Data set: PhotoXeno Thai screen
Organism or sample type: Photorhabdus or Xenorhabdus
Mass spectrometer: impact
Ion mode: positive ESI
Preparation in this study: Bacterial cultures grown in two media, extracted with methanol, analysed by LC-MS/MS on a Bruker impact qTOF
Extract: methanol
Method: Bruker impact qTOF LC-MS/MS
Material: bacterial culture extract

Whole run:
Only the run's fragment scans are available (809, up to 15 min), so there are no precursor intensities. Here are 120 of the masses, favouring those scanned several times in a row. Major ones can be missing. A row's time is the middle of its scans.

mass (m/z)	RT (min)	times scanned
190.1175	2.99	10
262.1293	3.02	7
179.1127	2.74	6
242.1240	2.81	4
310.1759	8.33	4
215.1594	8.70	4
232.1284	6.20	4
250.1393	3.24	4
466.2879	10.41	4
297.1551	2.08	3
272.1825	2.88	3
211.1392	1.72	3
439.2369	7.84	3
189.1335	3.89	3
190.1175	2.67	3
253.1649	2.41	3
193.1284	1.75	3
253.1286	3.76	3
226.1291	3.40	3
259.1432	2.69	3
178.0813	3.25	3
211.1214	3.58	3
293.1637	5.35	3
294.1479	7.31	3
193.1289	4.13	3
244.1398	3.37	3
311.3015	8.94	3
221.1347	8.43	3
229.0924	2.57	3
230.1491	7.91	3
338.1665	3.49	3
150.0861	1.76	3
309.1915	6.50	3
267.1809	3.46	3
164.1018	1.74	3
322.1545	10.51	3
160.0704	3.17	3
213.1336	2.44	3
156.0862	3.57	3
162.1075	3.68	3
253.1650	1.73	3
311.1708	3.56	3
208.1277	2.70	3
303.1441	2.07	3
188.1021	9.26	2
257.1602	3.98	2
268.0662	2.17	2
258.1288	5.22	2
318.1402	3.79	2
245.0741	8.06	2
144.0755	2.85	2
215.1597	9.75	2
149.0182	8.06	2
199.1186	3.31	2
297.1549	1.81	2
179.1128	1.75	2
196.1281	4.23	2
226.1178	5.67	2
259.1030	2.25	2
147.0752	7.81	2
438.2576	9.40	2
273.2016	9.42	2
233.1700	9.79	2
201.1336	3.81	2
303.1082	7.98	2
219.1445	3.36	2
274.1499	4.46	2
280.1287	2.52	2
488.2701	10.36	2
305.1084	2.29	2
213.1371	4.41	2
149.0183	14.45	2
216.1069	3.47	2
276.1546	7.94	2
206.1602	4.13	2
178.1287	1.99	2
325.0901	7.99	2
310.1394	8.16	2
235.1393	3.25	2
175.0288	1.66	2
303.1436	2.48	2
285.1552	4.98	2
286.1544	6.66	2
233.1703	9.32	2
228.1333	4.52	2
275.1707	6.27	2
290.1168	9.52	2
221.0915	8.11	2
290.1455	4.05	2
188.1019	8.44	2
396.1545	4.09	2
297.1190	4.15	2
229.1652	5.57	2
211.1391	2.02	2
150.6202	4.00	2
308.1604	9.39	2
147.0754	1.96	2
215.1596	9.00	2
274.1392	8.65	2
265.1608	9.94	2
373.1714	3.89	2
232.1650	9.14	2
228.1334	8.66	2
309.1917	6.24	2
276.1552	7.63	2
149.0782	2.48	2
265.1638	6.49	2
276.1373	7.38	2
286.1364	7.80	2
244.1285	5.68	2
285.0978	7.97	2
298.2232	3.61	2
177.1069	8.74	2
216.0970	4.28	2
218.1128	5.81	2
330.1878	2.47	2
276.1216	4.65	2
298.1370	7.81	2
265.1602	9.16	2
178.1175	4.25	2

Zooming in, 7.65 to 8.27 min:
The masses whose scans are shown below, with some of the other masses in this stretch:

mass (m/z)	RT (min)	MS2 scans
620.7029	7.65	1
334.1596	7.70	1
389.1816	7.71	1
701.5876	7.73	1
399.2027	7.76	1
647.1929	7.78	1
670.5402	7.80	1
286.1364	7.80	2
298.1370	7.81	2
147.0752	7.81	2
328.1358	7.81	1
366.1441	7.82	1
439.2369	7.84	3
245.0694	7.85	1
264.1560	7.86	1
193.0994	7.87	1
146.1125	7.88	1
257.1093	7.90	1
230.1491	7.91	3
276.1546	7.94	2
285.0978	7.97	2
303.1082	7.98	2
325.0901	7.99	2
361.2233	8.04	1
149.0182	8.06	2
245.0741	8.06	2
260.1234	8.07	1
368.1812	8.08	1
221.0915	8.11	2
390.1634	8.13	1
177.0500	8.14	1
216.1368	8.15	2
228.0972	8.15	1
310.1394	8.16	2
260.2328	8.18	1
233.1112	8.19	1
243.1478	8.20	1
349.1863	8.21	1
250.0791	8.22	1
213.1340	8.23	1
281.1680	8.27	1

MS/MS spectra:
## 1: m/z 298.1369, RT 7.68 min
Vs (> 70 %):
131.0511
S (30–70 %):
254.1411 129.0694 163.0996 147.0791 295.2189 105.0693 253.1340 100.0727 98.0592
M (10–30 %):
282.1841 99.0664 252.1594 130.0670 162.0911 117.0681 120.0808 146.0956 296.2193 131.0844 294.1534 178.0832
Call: Best ion formula, uncertain: C16H21NNaO3+. Another ion of the same compound would help confirm this.
Annotated peaks:
162.0911 C10H12NO+
147.0791 C10H11O+
146.0956 C10H12N+
131.0844 C10H11+
120.0808 C8H10N+
105.0693 C8H9+
98.0592 C5H8NO+

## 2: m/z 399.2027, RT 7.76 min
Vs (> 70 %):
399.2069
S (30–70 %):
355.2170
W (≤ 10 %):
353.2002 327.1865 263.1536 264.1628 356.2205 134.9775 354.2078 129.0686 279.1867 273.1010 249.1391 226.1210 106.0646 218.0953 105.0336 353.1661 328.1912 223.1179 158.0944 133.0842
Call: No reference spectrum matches. Formula candidates: C26H27N2O2+ 0.69; C18H31N4O4S+ 0.08. Top candidate: [M+H]+ of C26H26N2O2. Assuming C26H27N2O2+: fragment formulas: 355.2170 C25H27N2+, 353.2002 C25H25N2+, 353.1661 C24H21N2O+, 327.1865 C23H23N2+, 279.1867 C19H23N2+, 273.1010 C18H13N2O+, 263.1536 C18H19N2+, 249.1391 C17H17N2+, 226.1210 C15H16NO+, 218.0953 C16H12N+, 158.0944 C11H12N+, 106.0646 C7H8N+, 105.0336 C7H5O+. Precursor loses CH2O2 to 353.2002.

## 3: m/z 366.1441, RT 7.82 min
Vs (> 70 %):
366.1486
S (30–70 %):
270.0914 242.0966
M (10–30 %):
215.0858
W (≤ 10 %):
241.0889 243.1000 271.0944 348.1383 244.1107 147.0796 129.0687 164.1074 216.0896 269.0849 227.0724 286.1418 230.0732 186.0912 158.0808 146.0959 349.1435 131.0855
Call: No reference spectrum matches. Formula candidates: C20H20N3O4+ 0.13; C17H24N3O4S+ 0.08.

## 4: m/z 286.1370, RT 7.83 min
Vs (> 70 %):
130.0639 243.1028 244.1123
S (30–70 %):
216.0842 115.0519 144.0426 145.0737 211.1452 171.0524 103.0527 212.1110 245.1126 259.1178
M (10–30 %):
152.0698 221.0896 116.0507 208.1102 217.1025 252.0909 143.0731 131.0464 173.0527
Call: C15H21NNaO3+; most likely C15H21NO3 as [M+Na]+. No structure assigned. Another ion of the same compound would help confirm this.
Annotated peaks:
245.1126 C13H18NaO3+
152.0698 C8H10NO2+
131.0464 C7H8NaO+
130.0639 C9H8N+

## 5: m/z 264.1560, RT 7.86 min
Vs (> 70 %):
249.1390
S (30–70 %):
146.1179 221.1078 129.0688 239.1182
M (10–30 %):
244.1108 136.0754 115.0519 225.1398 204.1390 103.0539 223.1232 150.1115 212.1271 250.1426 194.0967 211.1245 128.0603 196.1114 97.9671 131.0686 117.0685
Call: Appears at about the same time as scan 4, and together they fit one molecule, C15H21NO3, as [M+Na]+ there and [M+H]+ here. So this ion is probably C15H22NO3+.

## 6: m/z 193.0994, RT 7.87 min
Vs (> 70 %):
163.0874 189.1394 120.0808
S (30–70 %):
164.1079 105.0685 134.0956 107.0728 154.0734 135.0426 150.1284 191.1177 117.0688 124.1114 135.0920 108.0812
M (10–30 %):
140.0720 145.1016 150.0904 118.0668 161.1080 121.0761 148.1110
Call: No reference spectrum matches. No formula scored well. Precursor loses C2H5NO2 to 118.0668. Fragments with one fitting formula: 108.0812 C7H10N+.

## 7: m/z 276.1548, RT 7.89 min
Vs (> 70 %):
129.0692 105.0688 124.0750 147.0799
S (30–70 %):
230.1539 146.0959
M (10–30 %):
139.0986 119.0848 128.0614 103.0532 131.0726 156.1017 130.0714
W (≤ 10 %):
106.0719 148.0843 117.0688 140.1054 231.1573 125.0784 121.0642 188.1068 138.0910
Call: C16H22NO3+; most likely C16H21NO3 as [M+H]+. No structure assigned.
Annotated peaks:
230.1539 C15H20NO+
188.1068 C12H14NO+
156.1017 C8H14NO2+
147.0799 C10H11O+
146.0959 C10H12N+
140.1054 C8H14NO+
138.0910 C8H12NO+
124.0750 C7H10NO+
121.0642 C8H9O+
119.0848 C9H11+
117.0688 C9H9+
105.0688 C8H9+
103.0532 C8H7+

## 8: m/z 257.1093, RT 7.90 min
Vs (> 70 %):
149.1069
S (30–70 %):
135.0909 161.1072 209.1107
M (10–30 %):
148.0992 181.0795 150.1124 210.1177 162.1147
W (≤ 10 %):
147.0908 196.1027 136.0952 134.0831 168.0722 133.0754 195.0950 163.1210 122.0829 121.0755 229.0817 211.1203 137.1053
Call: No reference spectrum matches. Formula candidates: C15H17N2S+ 0.76. Top candidate: [M+H]+ of C15H16N2S. Assuming C15H17N2S+: assigned ions: 181.0795 C9H13N2S+, 161.1072 C10H13N2+, 149.1069 C9H13N2+, 147.0908 C9H11N2+, 135.0909 C8H11N2+, 133.0754 C8H9N2+.

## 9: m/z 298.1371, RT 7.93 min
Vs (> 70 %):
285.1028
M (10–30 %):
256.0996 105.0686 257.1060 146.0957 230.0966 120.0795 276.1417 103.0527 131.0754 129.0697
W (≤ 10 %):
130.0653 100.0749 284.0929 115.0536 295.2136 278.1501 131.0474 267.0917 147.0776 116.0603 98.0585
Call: Best ion formula, uncertain: C16H21NNaO3+. Another ion of the same compound would help confirm this. Much of the strong signal is not assigned to this ion.

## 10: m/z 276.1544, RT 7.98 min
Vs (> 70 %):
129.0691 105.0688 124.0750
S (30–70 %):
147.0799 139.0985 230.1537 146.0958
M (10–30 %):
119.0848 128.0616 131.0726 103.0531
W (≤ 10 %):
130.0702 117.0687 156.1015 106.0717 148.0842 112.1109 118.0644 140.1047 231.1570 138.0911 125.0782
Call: C16H22NO3+; most likely C16H21NO3 as [M+H]+. No structure assigned.
Annotated peaks:
230.1537 C15H20NO+
156.1015 C8H14NO2+
147.0799 C10H11O+
146.0958 C10H12N+
138.0911 C8H12NO+
124.0750 C7H10NO+
119.0848 C9H11+
118.0644 C8H8N+
117.0687 C9H9+
112.1109 C7H14N+
105.0688 C8H9+
103.0531 C8H7+

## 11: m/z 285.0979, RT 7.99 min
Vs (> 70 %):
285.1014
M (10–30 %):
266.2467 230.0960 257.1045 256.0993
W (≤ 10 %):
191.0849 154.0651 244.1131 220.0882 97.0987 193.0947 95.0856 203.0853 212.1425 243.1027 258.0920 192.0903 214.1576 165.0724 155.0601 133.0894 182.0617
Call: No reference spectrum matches. No formula scored well. Precursor loses CO to 257.1045. Fragments with one fitting formula: 97.0987 C7H13+, 95.0856 C7H11+.

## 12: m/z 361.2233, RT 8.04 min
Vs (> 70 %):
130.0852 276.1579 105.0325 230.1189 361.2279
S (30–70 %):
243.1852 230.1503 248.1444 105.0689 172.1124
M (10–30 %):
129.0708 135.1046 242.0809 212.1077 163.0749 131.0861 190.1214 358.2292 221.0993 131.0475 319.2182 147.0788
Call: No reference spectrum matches. Formula candidates: C16H33N4O3S+ 0.45.

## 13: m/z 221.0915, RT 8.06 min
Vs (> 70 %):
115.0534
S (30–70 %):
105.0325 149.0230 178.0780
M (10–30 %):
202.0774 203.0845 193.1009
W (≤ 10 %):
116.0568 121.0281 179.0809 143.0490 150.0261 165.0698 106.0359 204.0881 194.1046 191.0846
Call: The ion is C14H14NaO+. Another ion of the same compound would help confirm this.
Annotated peaks:
143.0490 C10H7O+
115.0534 C9H7+
105.0325 C7H5O+

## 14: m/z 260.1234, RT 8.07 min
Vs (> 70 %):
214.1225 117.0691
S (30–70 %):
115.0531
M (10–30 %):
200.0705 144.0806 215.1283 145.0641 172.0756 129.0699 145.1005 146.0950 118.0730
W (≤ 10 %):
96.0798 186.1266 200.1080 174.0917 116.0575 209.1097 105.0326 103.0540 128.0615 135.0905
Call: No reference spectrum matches. Formula candidates: C15H18NO3+ 0.35.

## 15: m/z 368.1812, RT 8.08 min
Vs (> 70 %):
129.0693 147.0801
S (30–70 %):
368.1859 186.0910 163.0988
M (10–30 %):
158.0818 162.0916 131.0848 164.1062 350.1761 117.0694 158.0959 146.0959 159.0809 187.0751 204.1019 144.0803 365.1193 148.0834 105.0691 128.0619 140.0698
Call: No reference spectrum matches. Formula candidates: C22H26NO4+ 0.35.

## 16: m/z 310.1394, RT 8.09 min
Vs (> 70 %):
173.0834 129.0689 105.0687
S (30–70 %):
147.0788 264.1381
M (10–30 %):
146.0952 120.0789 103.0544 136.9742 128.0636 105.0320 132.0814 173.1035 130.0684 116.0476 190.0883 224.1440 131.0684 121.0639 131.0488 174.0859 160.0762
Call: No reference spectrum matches. Formula candidates: C19H20NO3+ 0.18.

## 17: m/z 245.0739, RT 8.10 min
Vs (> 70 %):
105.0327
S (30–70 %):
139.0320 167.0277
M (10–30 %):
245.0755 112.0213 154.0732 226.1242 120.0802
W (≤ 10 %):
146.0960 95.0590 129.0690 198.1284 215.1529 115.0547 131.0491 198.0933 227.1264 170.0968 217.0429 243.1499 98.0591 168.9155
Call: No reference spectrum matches. Formula candidates: C13H13N2OS+ 0.11. Precursor loses C6H6 to 167.0277.

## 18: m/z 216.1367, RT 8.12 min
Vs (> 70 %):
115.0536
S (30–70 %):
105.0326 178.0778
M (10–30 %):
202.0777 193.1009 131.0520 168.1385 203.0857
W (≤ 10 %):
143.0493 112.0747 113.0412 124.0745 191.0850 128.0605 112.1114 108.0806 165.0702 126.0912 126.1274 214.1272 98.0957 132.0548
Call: The ion is C14H18NO+.
Annotated peaks:
143.0493 C10H7O+
124.0745 C7H10NO+
115.0536 C9H7+
112.0747 C6H10NO+
105.0326 C7H5O+

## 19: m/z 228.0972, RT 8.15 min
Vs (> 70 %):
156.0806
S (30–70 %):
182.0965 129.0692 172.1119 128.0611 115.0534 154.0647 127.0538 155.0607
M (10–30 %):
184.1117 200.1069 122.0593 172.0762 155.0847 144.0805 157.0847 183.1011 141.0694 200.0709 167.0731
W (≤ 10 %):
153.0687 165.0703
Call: C14H14NO2+; most likely C14H13NO2 as [M+H]+. No structure assigned.
Annotated peaks:
200.1069 C13H14NO+
200.0709 C12H10NO2+
184.1117 C13H14N+
182.0965 C13H12N+
172.1119 C12H14N+
172.0762 C11H10NO+
165.0703 C13H9+
156.0806 C11H10N+
155.0847 C12H11+
154.0647 C11H8N+
153.0687 C12H9+
141.0694 C11H9+
127.0538 C10H7+
122.0593 C7H8NO+
115.0534 C9H7+

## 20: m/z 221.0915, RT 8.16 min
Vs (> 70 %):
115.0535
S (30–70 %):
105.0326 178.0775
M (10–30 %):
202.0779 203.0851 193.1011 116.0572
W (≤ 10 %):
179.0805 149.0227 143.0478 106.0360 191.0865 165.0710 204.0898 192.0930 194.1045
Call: The ion is C14H14NaO+. Another ion of the same compound would help confirm this.
Annotated peaks:
115.0535 C9H7+
105.0326 C7H5O+

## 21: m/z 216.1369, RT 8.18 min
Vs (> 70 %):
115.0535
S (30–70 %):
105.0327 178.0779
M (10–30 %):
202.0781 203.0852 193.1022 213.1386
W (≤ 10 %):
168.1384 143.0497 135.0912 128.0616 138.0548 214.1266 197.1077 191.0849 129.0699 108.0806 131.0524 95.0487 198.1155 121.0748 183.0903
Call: The ion is C14H18NO+.
Annotated peaks:
143.0497 C10H7O+
115.0535 C9H7+
105.0327 C7H5O+

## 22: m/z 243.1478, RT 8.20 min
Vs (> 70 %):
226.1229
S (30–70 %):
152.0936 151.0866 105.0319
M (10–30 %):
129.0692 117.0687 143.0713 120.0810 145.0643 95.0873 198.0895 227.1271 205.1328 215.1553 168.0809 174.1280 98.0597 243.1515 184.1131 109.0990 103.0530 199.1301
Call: Best ion formula, uncertain: C15H19N2O+.
Annotated peaks:
226.1229 C15H16NO+
215.1553 C14H19N2+
205.1328 C12H17N2O+
198.0895 C13H12NO+
184.1131 C13H14N+
174.1280 C12H16N+
168.0809 C12H10N+
151.0866 C8H11N2O+
145.0643 C10H9O+
120.0810 C8H10N+
117.0687 C9H9+
109.0990 C8H13+
105.0319 C7H5O+
103.0530 C8H7+
98.0597 C5H8NO+
Possible structures for C15H18N2O [M+H]+ (probability):
Huperzine A, CC=C1C2C=C(C)CC1(N)c1ccc(O)nc1C2: 0.26
Huperzine C, C=CC1C2C=C(C)CC1(N)c1ccc(O)nc1C2: 0.08
not listed: 0.66

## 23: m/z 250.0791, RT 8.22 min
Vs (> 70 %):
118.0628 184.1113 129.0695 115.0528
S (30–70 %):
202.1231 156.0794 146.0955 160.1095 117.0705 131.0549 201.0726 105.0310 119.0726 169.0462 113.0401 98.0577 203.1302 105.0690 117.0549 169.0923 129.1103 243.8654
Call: Appears at about the same time as scan 19, and the two masses fit one molecule, C14H13NO2, as [M+H]+ there and [M+Na]+ here. So this ion is probably C14H13NNaO2+.

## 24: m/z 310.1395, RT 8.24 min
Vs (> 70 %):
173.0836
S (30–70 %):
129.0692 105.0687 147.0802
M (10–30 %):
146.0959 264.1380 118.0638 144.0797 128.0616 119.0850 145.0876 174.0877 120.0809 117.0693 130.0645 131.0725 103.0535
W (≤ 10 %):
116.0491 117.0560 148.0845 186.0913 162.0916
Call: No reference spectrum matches. Formula candidates: C19H20NO3+ 0.23.

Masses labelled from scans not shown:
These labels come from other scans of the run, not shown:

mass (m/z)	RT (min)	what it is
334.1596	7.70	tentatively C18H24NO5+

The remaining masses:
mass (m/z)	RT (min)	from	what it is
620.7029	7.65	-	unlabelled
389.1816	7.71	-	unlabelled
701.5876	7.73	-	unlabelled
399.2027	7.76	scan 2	unlabelled
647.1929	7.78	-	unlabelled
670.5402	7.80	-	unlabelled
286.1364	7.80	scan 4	probably C15H21NO3 [M+Na]+
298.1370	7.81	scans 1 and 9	tentatively C16H21NNaO3+
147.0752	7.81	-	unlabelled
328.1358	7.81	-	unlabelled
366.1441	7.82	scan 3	unlabelled
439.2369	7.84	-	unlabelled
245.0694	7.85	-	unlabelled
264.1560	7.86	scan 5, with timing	probably [M+H]+ of the molecule that gives 286.1364 (C15H21NO3)
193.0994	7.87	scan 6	unlabelled
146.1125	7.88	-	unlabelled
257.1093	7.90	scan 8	unlabelled
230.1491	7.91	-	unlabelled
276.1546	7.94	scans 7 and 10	probably C16H21NO3 [M+H]+
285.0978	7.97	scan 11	unlabelled
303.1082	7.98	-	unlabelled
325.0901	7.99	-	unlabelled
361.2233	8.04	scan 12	unlabelled
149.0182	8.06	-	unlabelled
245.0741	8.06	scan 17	unlabelled
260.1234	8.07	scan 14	unlabelled
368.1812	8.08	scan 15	unlabelled
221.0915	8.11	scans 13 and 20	probably C14H14NaO+
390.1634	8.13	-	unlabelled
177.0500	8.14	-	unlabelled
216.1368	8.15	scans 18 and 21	C14H18NO+
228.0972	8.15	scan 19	probably C14H13NO2 [M+H]+
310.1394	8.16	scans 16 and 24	unlabelled
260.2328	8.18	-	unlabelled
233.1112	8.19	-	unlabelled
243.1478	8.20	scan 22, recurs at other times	tentatively C15H19N2O+ (perhaps background, or a peak's tail)
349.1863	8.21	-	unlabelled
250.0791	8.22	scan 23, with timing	probably [M+Na]+ of the molecule that gives 228.0972 (C14H13NO2)
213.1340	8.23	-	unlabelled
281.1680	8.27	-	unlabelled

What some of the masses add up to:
- At 7.80 min, 2 masses probably come from one molecule, C15H21NO3: 286.1364 [M+Na]+ and 264.1560 [M+H]+.
- At 8.15 min, 2 masses probably come from one molecule, C14H13NO2: 228.0972 [M+H]+ and 250.0791 [M+Na]+.